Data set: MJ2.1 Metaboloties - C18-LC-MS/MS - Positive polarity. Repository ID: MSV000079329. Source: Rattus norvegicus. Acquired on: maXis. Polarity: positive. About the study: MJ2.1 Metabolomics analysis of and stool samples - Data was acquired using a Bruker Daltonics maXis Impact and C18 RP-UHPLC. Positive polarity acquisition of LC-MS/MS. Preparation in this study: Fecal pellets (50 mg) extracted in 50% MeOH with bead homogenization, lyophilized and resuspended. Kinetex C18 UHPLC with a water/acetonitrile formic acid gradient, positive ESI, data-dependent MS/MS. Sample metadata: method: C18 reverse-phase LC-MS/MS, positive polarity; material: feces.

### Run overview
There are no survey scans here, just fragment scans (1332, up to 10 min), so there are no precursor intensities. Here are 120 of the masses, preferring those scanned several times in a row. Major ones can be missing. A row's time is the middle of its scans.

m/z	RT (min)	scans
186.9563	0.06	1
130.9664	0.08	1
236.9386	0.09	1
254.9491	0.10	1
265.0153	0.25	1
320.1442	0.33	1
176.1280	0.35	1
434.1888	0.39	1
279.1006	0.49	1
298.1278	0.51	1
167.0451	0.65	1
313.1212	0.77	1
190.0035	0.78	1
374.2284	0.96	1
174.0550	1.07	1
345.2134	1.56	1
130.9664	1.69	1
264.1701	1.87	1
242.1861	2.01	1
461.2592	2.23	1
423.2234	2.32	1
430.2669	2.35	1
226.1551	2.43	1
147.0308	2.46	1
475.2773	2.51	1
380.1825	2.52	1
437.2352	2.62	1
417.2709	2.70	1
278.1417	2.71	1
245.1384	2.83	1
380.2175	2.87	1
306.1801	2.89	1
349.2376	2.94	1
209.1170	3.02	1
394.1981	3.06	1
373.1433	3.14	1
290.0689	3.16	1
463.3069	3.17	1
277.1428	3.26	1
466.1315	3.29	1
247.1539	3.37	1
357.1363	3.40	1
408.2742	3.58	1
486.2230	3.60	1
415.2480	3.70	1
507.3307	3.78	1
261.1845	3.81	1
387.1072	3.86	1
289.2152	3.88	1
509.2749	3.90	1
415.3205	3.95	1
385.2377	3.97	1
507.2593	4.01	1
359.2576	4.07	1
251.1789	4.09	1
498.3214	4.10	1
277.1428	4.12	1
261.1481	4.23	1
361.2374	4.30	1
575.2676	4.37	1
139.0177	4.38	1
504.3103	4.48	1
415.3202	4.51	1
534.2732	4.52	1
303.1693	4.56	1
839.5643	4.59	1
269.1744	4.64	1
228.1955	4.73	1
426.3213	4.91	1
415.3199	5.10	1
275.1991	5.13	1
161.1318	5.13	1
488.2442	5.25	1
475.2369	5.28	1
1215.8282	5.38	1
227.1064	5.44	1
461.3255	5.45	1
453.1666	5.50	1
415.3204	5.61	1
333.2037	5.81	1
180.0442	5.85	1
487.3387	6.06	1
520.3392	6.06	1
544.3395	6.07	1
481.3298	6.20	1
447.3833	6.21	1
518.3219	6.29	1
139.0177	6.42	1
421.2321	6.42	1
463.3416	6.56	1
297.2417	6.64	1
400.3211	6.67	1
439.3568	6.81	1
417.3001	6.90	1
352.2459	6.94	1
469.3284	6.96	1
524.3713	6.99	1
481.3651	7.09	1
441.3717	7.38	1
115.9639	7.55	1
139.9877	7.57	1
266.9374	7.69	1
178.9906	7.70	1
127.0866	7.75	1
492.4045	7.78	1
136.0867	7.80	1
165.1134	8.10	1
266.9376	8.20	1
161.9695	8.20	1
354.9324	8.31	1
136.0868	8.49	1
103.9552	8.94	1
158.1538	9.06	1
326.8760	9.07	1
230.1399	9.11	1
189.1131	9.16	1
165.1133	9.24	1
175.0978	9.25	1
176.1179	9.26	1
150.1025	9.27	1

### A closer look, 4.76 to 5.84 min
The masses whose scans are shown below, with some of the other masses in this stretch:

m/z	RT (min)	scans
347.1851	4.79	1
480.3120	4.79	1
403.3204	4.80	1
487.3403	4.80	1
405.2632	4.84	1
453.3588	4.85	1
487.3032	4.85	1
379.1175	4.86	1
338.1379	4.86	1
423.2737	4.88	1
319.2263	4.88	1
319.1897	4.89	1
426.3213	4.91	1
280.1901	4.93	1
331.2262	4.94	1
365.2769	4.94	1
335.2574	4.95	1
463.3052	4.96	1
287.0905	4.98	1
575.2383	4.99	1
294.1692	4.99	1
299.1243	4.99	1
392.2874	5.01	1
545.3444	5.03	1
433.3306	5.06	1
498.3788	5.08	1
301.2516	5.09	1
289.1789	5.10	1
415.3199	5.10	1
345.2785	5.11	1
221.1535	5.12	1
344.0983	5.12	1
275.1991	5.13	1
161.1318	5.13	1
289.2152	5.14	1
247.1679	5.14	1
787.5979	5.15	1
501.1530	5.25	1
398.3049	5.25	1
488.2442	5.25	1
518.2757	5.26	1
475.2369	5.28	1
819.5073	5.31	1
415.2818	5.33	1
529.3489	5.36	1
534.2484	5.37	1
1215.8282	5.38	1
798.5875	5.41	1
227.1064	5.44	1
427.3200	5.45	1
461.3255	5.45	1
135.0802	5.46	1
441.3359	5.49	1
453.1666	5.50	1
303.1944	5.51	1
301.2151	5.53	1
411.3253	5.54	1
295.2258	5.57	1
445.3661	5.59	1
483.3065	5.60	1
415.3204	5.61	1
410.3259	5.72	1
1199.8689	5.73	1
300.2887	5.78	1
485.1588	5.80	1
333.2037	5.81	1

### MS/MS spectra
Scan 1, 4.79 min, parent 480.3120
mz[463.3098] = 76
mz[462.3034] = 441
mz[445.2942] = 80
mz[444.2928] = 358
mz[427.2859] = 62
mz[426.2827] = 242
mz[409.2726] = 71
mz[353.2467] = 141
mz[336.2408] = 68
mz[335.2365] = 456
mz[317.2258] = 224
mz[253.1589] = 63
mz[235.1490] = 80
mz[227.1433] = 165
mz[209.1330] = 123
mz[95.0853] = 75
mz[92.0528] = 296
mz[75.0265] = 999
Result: Likely formula C27H45NO4S ([M+H]+, ion C27H46NO4S+). Likely class: Steroids and steroid derivatives.
Annotated peaks:
- 462.3034 C27H44NO3S+ loss of H2O
- 444.2928 C27H42NO2S+ loss of 2 H2O
- 426.2827 C27H40NOS+ loss of 3 H2O
- 353.2467 C24H33O2+
- 335.2365 C24H31O+
- 317.2258 C24H29+
- 253.1589 C18H21O+
- 235.1490 C18H19+
- 227.1433 C16H19O+
- 209.1330 C16H17+
- 95.0853 C7H11+
- 92.0528 C3H10NS+
- 75.0265 C3H7S+
Candidates for C27H45NO4S [M+H]+, with the chance of each:
- CSCCNC(=O)CCC(C)C1CCC2C3C(O)CC4CC(O)CCC4(C)C3CC(=O)C12C (in silico) (14%)
- not listed (86%)

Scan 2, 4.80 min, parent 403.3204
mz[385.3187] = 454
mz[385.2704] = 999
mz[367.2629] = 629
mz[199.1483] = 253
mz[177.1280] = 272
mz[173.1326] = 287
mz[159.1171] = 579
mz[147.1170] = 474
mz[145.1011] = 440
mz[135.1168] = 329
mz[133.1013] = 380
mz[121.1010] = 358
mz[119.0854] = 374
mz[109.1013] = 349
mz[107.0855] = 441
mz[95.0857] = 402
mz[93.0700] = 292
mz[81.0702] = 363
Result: Ion formula probably C26H43O3+. Likely class: Steroids and steroid derivatives.
Annotated peaks:
- 199.1483 C15H19+
- 177.1280 C12H17O+
- 173.1326 C13H17+
- 159.1171 C12H15+
- 147.1170 C11H15+
- 145.1011 C11H13+
- 135.1168 C10H15+
- 133.1013 C10H13+
- 121.1010 C9H13+
- 119.0854 C9H11+
- 109.1013 C8H13+
- 107.0855 C8H11+
- 95.0857 C7H11+
- 93.0700 C7H9+
- 81.0702 C6H9+

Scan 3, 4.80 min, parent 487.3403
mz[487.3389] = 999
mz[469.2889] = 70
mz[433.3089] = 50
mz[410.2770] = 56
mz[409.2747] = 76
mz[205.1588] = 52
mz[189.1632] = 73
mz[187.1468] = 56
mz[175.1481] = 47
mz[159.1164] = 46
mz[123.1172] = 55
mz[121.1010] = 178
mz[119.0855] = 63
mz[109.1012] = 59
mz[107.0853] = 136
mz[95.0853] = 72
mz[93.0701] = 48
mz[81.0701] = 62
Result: Ion formula C30H47O5+; adduct and structure open.
Annotated peaks:
- 487.3389 C30H47O5+ (precursor)
- 433.3089 C30H41O2+ loss of 3 H2O
- 409.2747 C27H37O3+
- 205.1588 C14H21O+
- 189.1632 C14H21+
- 175.1481 C13H19+
- 159.1164 C12H15+
- 123.1172 C9H15+
- 121.1010 C9H13+
- 119.0855 C9H11+
- 109.1012 C8H13+
- 107.0853 C8H11+
- 95.0853 C7H11+
- 93.0701 C7H9+
- 81.0701 C6H9+

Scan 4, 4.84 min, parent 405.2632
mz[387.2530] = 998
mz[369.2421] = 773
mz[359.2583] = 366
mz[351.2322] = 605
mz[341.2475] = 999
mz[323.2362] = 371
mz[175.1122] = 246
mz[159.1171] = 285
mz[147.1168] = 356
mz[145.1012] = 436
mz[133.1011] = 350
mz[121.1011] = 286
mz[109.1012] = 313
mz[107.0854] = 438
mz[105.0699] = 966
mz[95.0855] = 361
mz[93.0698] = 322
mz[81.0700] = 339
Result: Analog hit: cholic acid | CC(CCC(=O)O)C1CCC2C3C(O)CC4CC(O)CCC4(C)C3CC(O)C12C | [M+H-H2O]+ | delta +13.9793 | +O -H2. That gives C24H37O5+. The formula is firmer than the structure.
Annotated peaks:
- 387.2530 C24H35O4+ loss of H2O
- 369.2421 C24H33O3+ loss of 2 H2O
- 351.2322 C24H31O2+ loss of 3 H2O
- 323.2362 C23H31O+
- 175.1122 C12H15O+
- 159.1171 C12H15+
- 147.1168 C11H15+
- 145.1012 C11H13+
- 133.1011 C10H13+
- 121.1011 C9H13+
- 109.1012 C8H13+
- 107.0854 C8H11+
- 105.0699 C8H9+
- 95.0855 C7H11+
- 93.0698 C7H9+
- 81.0700 C6H9+

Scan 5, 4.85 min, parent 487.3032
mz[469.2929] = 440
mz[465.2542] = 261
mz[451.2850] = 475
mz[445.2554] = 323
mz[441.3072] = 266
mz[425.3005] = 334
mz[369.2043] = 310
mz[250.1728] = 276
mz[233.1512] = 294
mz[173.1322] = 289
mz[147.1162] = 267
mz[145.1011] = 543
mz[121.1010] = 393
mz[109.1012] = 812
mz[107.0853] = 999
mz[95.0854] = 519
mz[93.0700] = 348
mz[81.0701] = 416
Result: Likely formula C27H44O6 ([M+Na]+, ion C27H44NaO6+).
Annotated peaks:
- 469.2929 C27H42NaO5+ loss of H2O
- 445.2554 C24H38NaO6+ loss of C3H6
- 425.3005 C26H42NaO3+ loss of CH2O3
- 369.2043 C21H30NaO4+
- 250.1728 C19H22+•
- 233.1512 C13H22NaO2+
- 173.1322 C13H17+
- 147.1162 C11H15+
- 145.1011 C11H13+
- 121.1010 C9H13+
- 109.1012 C8H13+
- 107.0853 C8H11+
- 95.0854 C7H11+
- 93.0700 C7H9+
- 81.0701 C6H9+
Candidates for C27H44O6 [M+Na]+, with the chance of each:
- Ecdysone, CC(C(O)CCC(C)(C)O)C1CCC2(O)C3=CC(=O)C4CC(O)C(O)CC4(C)C3CCC12C (10%)
- Ponasterone A, CC(C)CCC(O)C(C)(O)C1CCC2(O)C3=CC(=O)C4CC(O)C(O)CC4(C)C3CCC12C (3%)
- not listed (87%)

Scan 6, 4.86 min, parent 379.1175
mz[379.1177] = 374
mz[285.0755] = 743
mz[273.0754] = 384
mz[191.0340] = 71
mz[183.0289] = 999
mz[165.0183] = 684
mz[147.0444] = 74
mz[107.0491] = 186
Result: Likely formula C22H18O6 ([M+H]+, ion C22H19O6+). Likely class: Diarylheptanoids.
Annotated peaks:
- 379.1177 C22H19O6+ (precursor)
- 285.0755 C16H13O5+ loss of C6H6O
- 273.0754 C15H13O5+
- 191.0340 C10H7O4+
- 183.0289 C8H7O5+
- 165.0183 C8H5O4+
- 147.0444 C9H7O2+
- 107.0491 C7H7O+
Candidates for C22H18O6 [M+H]+, with the chance of each:
- Phelligrin A, O=C1CC(c2ccc(O)cc2)Oc2cc(O)c(Cc3ccccc3O)c(O)c21 (13%)
- O=C1CC(c2ccc(O)cc2)Oc2c(Cc3ccccc3O)c(O)cc(O)c21 (in silico) (4%)
- not listed (83%)

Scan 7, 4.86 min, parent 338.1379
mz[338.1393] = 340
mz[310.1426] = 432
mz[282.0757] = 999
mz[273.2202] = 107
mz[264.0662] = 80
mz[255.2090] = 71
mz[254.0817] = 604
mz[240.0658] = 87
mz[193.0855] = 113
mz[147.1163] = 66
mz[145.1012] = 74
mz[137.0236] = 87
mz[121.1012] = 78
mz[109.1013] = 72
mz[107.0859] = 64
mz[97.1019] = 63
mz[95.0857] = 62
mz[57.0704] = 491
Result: Ion formula C20H20NO4+; adduct and structure open.
Annotated peaks:
- 338.1393 C20H20NO4+ (precursor)
- 310.1426 C19H20NO3+ loss of CO
- 282.0757 C16H12NO4+ loss of C4H8
- 264.0662 C16H10NO3+ loss of C4H10O
- 254.0817 C15H12NO3+ loss of C5H8O
- 240.0658 C14H10NO3+ loss of C6H10O
- 193.0855 C11H13O3+
- 147.1163 C11H15+
- 145.1012 C11H13+
- 137.0236 C7H5O3+
- 121.1012 C9H13+
- 109.1013 C8H13+
- 107.0859 C8H11+
- 97.1019 C7H13+
- 95.0857 C7H11+
- 57.0704 C4H9+

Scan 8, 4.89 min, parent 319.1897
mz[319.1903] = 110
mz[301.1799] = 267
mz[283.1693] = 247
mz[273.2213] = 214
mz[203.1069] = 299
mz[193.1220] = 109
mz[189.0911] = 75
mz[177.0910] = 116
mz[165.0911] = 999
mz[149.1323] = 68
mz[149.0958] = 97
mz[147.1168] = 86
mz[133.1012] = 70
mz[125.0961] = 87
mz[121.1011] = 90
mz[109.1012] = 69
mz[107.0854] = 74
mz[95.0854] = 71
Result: Ion formula C19H27O4+; adduct and structure open.
Annotated peaks:
- 319.1903 C19H27O4+ (precursor)
- 301.1799 C19H25O3+ loss of H2O
- 283.1693 C19H23O2+ loss of 2 H2O
- 203.1069 C13H15O2+
- 193.1220 C12H17O2+
- 189.0911 C12H13O2+
- 177.0910 C11H13O2+
- 165.0911 C10H13O2+
- 149.1323 C11H17+
- 149.0958 C10H13O+
- 147.1168 C11H15+
- 133.1012 C10H13+
- 125.0961 C8H13O+
- 121.1011 C9H13+
- 109.1012 C8H13+
- 107.0854 C8H11+
- 95.0854 C7H11+

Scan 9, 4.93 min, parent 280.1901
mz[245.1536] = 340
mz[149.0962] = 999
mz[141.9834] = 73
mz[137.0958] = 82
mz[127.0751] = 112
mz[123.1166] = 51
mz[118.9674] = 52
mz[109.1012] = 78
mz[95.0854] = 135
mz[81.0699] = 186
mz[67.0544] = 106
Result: Likely formula C16H22O3 ([M+NH4]+, ion C16H26NO3+).
Annotated peaks:
- 245.1536 C16H21O2+ loss of H2O + NH3
- 149.0962 C10H13O+
- 137.0958 C9H13O+
- 127.0751 C7H11O2+
- 123.1166 C9H15+
- 109.1012 C8H13+
- 95.0854 C7H11+
- 81.0699 C6H9+
- 67.0544 C5H7+
Candidates for C16H22O3 [M+NH4]+, with the chance of each:
- CC(=CCc1c(O)cc(C)c(C)c1C)CCC(=O)O (9%)
- Cc1cc(C)c2c(c1C)OC(C)(CCC(=O)O)CC2 (in silico) (7%)
- not listed (84%)

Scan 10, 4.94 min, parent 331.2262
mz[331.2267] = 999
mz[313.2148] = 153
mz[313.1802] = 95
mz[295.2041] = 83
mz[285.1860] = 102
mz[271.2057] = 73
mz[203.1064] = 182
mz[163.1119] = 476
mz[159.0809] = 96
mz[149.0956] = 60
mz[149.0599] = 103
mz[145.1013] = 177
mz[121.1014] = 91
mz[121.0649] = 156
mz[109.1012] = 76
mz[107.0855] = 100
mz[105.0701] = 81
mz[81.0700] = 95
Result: Ion formula C21H31O3+; adduct and structure open.
Annotated peaks:
- 331.2267 C21H31O3+ (precursor)
- 313.2148 C21H29O2+ loss of H2O
- 295.2041 C21H27O+ loss of 2 H2O
- 285.1860 C19H25O2+ loss of C2H6O
- 271.2057 C19H27O+ loss of C2H4O2
- 203.1064 C13H15O2+
- 163.1119 C11H15O+
- 159.0809 C11H11O+
- 149.0956 C10H13O+
- 149.0599 C9H9O2+
- 145.1013 C11H13+
- 121.1014 C9H13+
- 121.0649 C8H9O+
- 109.1012 C8H13+
- 107.0855 C8H11+
- 105.0701 C8H9+
- 81.0700 C6H9+

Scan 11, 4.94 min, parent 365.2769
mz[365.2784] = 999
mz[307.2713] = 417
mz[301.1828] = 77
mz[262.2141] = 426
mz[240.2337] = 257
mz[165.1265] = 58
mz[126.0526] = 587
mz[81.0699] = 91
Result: [M+Na]+ of C19H38N2O3: Lauramidopropyl betaine, CCCCCCCCCCCC(=O)NCCC[N+](C)(C)CC(=O)[O-], or an isomer much like it.
Annotated peaks:
- 365.2784 C19H38N2NaO3+ (precursor)
- 307.2713 C17H36N2NaO+ loss of C2H2O2
- 262.2141 C15H29NNaO+
- 165.1265 C11H17O+
- 126.0526 C4H9NNaO2+
- 81.0699 C6H9+

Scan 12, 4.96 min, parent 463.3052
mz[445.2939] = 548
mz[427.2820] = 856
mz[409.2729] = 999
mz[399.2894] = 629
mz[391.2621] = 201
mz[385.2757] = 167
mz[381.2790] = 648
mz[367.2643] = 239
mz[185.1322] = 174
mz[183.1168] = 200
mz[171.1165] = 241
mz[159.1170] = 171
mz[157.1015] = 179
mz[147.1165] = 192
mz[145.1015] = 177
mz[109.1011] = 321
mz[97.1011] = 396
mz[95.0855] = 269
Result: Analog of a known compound (CC(CCC(=O)O)C1CCC2C3C(=O)C(O)C4CC(O)CCC4(C)C3CCC12C); mass difference +56.0262, +C3H4O. That gives C27H42O6 ([M+H]+). Treat the relationship as a lead only.
Annotated peaks:
- 445.2939 C27H41O5+ loss of H2O
- 409.2729 C27H37O3+ loss of 3 H2O
- 399.2894 C26H39O3+ loss of CH2O2 + H2O
- 391.2621 C27H35O2+
- 381.2790 C26H37O2+
- 185.1322 C14H17+
- 183.1168 C14H15+
- 171.1165 C13H15+
- 159.1170 C12H15+
- 157.1015 C12H13+
- 147.1165 C11H15+
- 145.1015 C11H13+
- 109.1011 C8H13+
- 95.0855 C7H11+

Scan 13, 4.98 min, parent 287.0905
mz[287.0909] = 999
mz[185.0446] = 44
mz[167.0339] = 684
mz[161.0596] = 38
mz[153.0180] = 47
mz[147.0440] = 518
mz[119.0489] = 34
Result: [M+H]+ of Sakuranetin (C16H14O5); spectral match. COc1cc(O)c2c(c1)OC(c1ccc(O)cc1)CC2=O.
Annotated peaks:
- 287.0909 C16H15O5+ (precursor)
- 167.0339 C8H7O4+
- 147.0440 C9H7O2+
- 119.0489 C8H7O+

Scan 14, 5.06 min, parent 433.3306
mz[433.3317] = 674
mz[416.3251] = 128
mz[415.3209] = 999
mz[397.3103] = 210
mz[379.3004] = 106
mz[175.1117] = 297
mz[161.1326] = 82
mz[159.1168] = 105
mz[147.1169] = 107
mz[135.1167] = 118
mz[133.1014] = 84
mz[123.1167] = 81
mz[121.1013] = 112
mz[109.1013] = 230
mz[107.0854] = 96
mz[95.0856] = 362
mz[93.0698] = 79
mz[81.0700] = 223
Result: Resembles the [M+H]+ spectrum of a known compound (CC(CCC(=O)O)C1CCC2C3CC(=O)C4CC(O)CCC4(C)C3CCC12C, m/z 391.2843); the precursor differs by +C3H6. Likely C27H44O4, observed as [M+H]+. The scaffold is a hypothesis.
Annotated peaks:
- 433.3317 C27H45O4+ (precursor)
- 415.3209 C27H43O3+ loss of H2O
- 397.3103 C27H41O2+ loss of 2 H2O
- 379.3004 C27H39O+ loss of 3 H2O
- 175.1117 C12H15O+
- 161.1326 C12H17+
- 159.1168 C12H15+
- 147.1169 C11H15+
- 135.1167 C10H15+
- 133.1014 C10H13+
- 123.1167 C9H15+
- 121.1013 C9H13+
- 109.1013 C8H13+
- 107.0854 C8H11+
- 95.0856 C7H11+
- 93.0698 C7H9+
- 81.0700 C6H9+

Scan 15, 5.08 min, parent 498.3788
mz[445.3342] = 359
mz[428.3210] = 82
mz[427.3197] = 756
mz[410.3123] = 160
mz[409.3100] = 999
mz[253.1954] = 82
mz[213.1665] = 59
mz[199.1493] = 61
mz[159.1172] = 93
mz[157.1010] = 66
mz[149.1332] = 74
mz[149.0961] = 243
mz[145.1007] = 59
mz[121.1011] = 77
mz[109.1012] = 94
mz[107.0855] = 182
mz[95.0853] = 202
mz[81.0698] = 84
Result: Likely formula C28H48O6 ([M+NH4]+, ion C28H52NO6+). Likely class: Steroids and steroid derivatives.
Annotated peaks:
- 427.3197 C28H43O3+
- 409.3100 C28H41O2+
- 253.1954 C19H25+
- 159.1172 C12H15+
- 157.1010 C12H13+
- 149.1332 C11H17+
- 149.0961 C10H13O+
- 145.1007 C11H13+
- 121.1011 C9H13+
- 109.1012 C8H13+
- 107.0855 C8H11+
- 95.0853 C7H11+
- 81.0698 C6H9+
Candidates for C28H48O6 [M+NH4]+, with the chance of each:
- CC(C)C(CCC(C)C1CCC2C3C(O)CC4CC(O)C(O)CC4(C)C3CC(O)C12C)C(=O)O (6%)
- CC(CCC(C)(O)C(C)C(=O)O)C1CCC2C3C(O)CC4CC(O)CCC4(C)C3CC(O)C12C (4%)
- not listed (90%)

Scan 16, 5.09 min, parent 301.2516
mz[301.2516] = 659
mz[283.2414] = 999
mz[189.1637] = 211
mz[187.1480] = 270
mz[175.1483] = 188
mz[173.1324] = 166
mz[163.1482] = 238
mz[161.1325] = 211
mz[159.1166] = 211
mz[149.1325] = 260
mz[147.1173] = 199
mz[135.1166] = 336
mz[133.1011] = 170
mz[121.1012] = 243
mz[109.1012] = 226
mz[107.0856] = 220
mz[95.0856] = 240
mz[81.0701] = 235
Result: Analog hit: Androsterone | CC12CCC3C(CCC4CC(O)CCC43C)C1CCC2=O | [M+H-H2O]+ | delta +28.0313 | +C2H4. That gives C21H33O+. The link is tentative.
Annotated peaks:
- 301.2516 C21H33O+ (precursor)
- 283.2414 C21H31+ loss of H2O
- 189.1637 C14H21+
- 187.1480 C14H19+
- 175.1483 C13H19+
- 173.1324 C13H17+
- 163.1482 C12H19+
- 161.1325 C12H17+
- 159.1166 C12H15+
- 149.1325 C11H17+
- 147.1173 C11H15+
- 135.1166 C10H15+
- 133.1011 C10H13+
- 121.1012 C9H13+
- 109.1012 C8H13+
- 107.0856 C8H11+
- 95.0856 C7H11+
- 81.0701 C6H9+

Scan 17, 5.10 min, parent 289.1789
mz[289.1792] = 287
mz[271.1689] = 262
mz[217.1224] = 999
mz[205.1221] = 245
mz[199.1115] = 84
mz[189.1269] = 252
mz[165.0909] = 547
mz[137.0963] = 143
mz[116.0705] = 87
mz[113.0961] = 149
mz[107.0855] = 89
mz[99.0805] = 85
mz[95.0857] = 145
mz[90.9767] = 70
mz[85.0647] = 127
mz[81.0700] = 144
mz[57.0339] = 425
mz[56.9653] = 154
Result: Ion formula C18H25O3+; adduct and structure open.
Annotated peaks:
- 289.1792 C18H25O3+ (precursor)
- 271.1689 C18H23O2+ loss of H2O
- 217.1224 C14H17O2+ loss of C4H8O
- 205.1221 C13H17O2+ loss of C5H8O
- 199.1115 C14H15O+ loss of C4H10O2
- 189.1269 C13H17O+
- 165.0909 C10H13O2+
- 137.0963 C9H13O+
- 113.0961 C7H13O+
- 107.0855 C8H11+
- 99.0805 C6H11O+
- 95.0857 C7H11+
- 85.0647 C5H9O+
- 81.0700 C6H9+
- 57.0339 C3H5O+

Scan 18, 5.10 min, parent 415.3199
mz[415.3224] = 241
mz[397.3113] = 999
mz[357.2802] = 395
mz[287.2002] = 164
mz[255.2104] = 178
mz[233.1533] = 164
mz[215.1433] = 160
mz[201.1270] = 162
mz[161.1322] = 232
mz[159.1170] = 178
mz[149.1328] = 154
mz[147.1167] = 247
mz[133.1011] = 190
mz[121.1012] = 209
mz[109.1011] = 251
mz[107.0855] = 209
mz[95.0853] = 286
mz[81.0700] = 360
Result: Comes out with scan 14, and together they fit one molecule, C27H44O4, as [M+H]+ there and [M+H-H2O]+ here. So this ion is probably C27H43O3+.
Annotated peaks:
- 415.3224 C27H43O3+ (precursor)
- 397.3113 C27H41O2+ loss of H2O
- 357.2802 C24H37O2+ loss of C3H6O
- 287.2002 C19H27O2+
- 255.2104 C19H27+
- 233.1533 C15H21O2+
- 161.1322 C12H17+
- 159.1170 C12H15+
- 149.1328 C11H17+
- 147.1167 C11H15+
- 133.1011 C10H13+
- 121.1012 C9H13+
- 109.1011 C8H13+
- 107.0855 C8H11+
- 95.0853 C7H11+
- 81.0700 C6H9+

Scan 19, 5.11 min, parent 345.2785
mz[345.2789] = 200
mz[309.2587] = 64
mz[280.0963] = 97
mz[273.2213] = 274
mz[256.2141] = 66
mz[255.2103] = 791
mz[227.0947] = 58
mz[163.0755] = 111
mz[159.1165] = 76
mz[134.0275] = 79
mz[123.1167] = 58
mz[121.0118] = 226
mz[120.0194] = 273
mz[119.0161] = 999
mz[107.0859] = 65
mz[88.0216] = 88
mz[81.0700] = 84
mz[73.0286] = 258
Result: Ion formula C23H37O2+; adduct and structure open. A better scan would help confirm this.

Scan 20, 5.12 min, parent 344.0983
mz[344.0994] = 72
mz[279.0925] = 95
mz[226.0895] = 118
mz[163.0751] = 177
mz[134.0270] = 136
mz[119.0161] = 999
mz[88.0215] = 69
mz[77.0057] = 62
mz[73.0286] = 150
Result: Formula candidates: C15H22NO4S2+, score 0.78. If right, neutral C15H21NO4S2, [M+H]+. Under C15H22NO4S2+: peaks explained: 226.0895 C11H16NO2S+, 163.0751 C10H11O2+, 134.0270 C4H8NO2S+, 119.0161 C4H7O2S+, 88.0215 C3H6NS+, 77.0057 C2H5OS+, 73.0286 C3H5O2+.

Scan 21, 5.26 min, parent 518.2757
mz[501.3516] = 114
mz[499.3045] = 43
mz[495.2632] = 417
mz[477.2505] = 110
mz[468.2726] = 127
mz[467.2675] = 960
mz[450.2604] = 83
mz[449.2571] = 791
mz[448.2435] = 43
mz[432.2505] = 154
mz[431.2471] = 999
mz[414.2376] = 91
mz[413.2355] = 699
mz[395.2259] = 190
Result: No confident match or formula.

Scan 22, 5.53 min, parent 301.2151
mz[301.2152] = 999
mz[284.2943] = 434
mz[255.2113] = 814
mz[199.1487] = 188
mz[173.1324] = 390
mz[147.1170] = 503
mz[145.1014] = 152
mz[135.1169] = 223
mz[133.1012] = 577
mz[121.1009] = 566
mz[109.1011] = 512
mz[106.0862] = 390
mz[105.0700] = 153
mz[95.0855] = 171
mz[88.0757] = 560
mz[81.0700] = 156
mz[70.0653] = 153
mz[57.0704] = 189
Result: Low-mass fragments fit 173.1324 C13H17+, 147.1170 C11H15+, 145.1014 C11H13+, 135.1169 C10H15+, 133.1012 C10H13+, 121.1009 C9H13+, 109.1011 C8H13+, 105.0700 C8H9+, 95.0855 C7H11+, 88.0757 C4H10NO+, 81.0700 C6H9+, 70.0653 C4H8N+, 57.0704 C4H9+. Commonly read as 70.0653 (proline immonium), though other structures fit.

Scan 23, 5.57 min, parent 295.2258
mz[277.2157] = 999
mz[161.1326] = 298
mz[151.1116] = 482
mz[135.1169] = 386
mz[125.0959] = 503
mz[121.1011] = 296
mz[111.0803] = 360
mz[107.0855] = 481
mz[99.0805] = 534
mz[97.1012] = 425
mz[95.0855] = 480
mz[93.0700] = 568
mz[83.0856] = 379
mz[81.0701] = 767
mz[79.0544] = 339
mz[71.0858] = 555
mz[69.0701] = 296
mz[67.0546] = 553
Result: Likely formula C18H30O3 ([M+H]+, ion C18H31O3+). Likely class: Fatty Acyls.
Annotated peaks:
- 277.2157 C18H29O2+ loss of H2O
- 161.1326 C12H17+
- 151.1116 C10H15O+
- 135.1169 C10H15+
- 125.0959 C8H13O+
- 121.1011 C9H13+
- 111.0803 C7H11O+
- 107.0855 C8H11+
- 99.0805 C6H11O+
- 97.1012 C7H13+
- 95.0855 C7H11+
- 93.0700 C7H9+
- 83.0856 C6H11+
- 81.0701 C6H9+
- 79.0544 C6H7+
- 71.0858 C5H11+
- 69.0701 C5H9+
- 67.0546 C5H7+

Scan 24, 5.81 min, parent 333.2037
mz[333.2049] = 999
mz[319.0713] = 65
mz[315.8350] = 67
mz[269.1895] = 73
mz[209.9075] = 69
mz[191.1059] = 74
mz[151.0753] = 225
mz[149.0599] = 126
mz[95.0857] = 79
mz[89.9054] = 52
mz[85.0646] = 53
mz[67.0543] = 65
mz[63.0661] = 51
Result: Low-mass fragments fit 95.0857 C7H11+, 67.0543 C5H7+.

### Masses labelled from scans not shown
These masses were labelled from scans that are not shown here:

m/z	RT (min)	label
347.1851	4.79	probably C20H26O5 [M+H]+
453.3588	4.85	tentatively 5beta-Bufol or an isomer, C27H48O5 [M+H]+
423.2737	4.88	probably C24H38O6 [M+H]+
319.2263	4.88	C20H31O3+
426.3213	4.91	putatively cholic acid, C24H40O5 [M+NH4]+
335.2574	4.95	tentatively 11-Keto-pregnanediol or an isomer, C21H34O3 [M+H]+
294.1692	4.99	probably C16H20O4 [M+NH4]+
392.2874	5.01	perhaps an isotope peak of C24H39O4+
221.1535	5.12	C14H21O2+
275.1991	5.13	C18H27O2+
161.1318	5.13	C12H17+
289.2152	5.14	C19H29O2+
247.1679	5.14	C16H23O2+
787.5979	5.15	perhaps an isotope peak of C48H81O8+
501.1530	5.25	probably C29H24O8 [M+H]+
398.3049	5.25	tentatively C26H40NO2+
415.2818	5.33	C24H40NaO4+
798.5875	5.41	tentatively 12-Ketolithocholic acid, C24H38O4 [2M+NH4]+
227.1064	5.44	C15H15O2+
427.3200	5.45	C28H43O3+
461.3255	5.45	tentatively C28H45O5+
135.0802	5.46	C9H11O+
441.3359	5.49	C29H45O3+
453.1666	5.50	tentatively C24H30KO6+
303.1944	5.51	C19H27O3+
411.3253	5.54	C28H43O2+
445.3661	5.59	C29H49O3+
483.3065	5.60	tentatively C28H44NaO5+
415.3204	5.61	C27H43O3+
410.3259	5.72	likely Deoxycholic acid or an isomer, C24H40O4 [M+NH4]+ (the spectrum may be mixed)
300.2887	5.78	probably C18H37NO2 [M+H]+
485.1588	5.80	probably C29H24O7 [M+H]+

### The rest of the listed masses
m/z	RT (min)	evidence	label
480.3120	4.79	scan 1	probably C27H45NO4S [M+H]+
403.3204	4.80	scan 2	tentatively C26H43O3+
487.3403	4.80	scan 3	C30H47O5+
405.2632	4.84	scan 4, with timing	probably [M+H-H2O]+ of the molecule that gives 423.2737 (C24H38O6)
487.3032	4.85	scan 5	probably C27H44O6 [M+Na]+
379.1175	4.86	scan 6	probably C22H18O6 [M+H]+
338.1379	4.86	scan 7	C20H20NO4+
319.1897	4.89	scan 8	C19H27O4+
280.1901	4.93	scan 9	probably C16H22O3 [M+NH4]+
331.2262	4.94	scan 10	C21H31O3+
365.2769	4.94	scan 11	Lauramidopropyl betaine or an isomer, C19H38N2O3 [M+Na]+, usually a lab contaminant
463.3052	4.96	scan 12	probably C27H42O6 [M+H]+
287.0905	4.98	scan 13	putatively Sakuranetin, C16H14O5 [M+H]+
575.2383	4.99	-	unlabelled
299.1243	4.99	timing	probably [M+Na]+ of the molecule that gives 294.1692 (C16H20O4)
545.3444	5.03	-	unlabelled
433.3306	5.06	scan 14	probably C27H44O4 [M+H]+
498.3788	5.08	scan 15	probably C28H48O6 [M+NH4]+
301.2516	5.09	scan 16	C21H33O+
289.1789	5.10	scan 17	C18H25O3+
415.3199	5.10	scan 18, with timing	probably [M+H-H2O]+ of the molecule that gives 433.3306 (C27H44O4)
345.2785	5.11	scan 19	probably C23H37O2+
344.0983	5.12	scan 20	unlabelled
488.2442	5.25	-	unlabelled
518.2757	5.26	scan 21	unlabelled
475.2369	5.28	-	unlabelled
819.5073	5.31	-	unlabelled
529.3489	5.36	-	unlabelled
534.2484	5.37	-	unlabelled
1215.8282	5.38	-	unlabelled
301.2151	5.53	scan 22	unlabelled
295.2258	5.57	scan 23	probably C18H30O3 [M+H]+
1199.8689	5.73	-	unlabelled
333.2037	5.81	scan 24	unlabelled

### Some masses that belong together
- At 4.88 min, 2 masses probably come from one molecule, C24H38O6: 423.2737 [M+H]+ and 405.2632 [M+H-H2O]+.
- At 4.99 min, 2 masses probably come from one molecule, C16H20O4: 294.1692 [M+NH4]+ and 299.1243 [M+Na]+.
- At 5.06 min, 2 masses probably come from one molecule, C27H44O4: 433.3306 [M+H]+ and 415.3199 [M+H-H2O]+.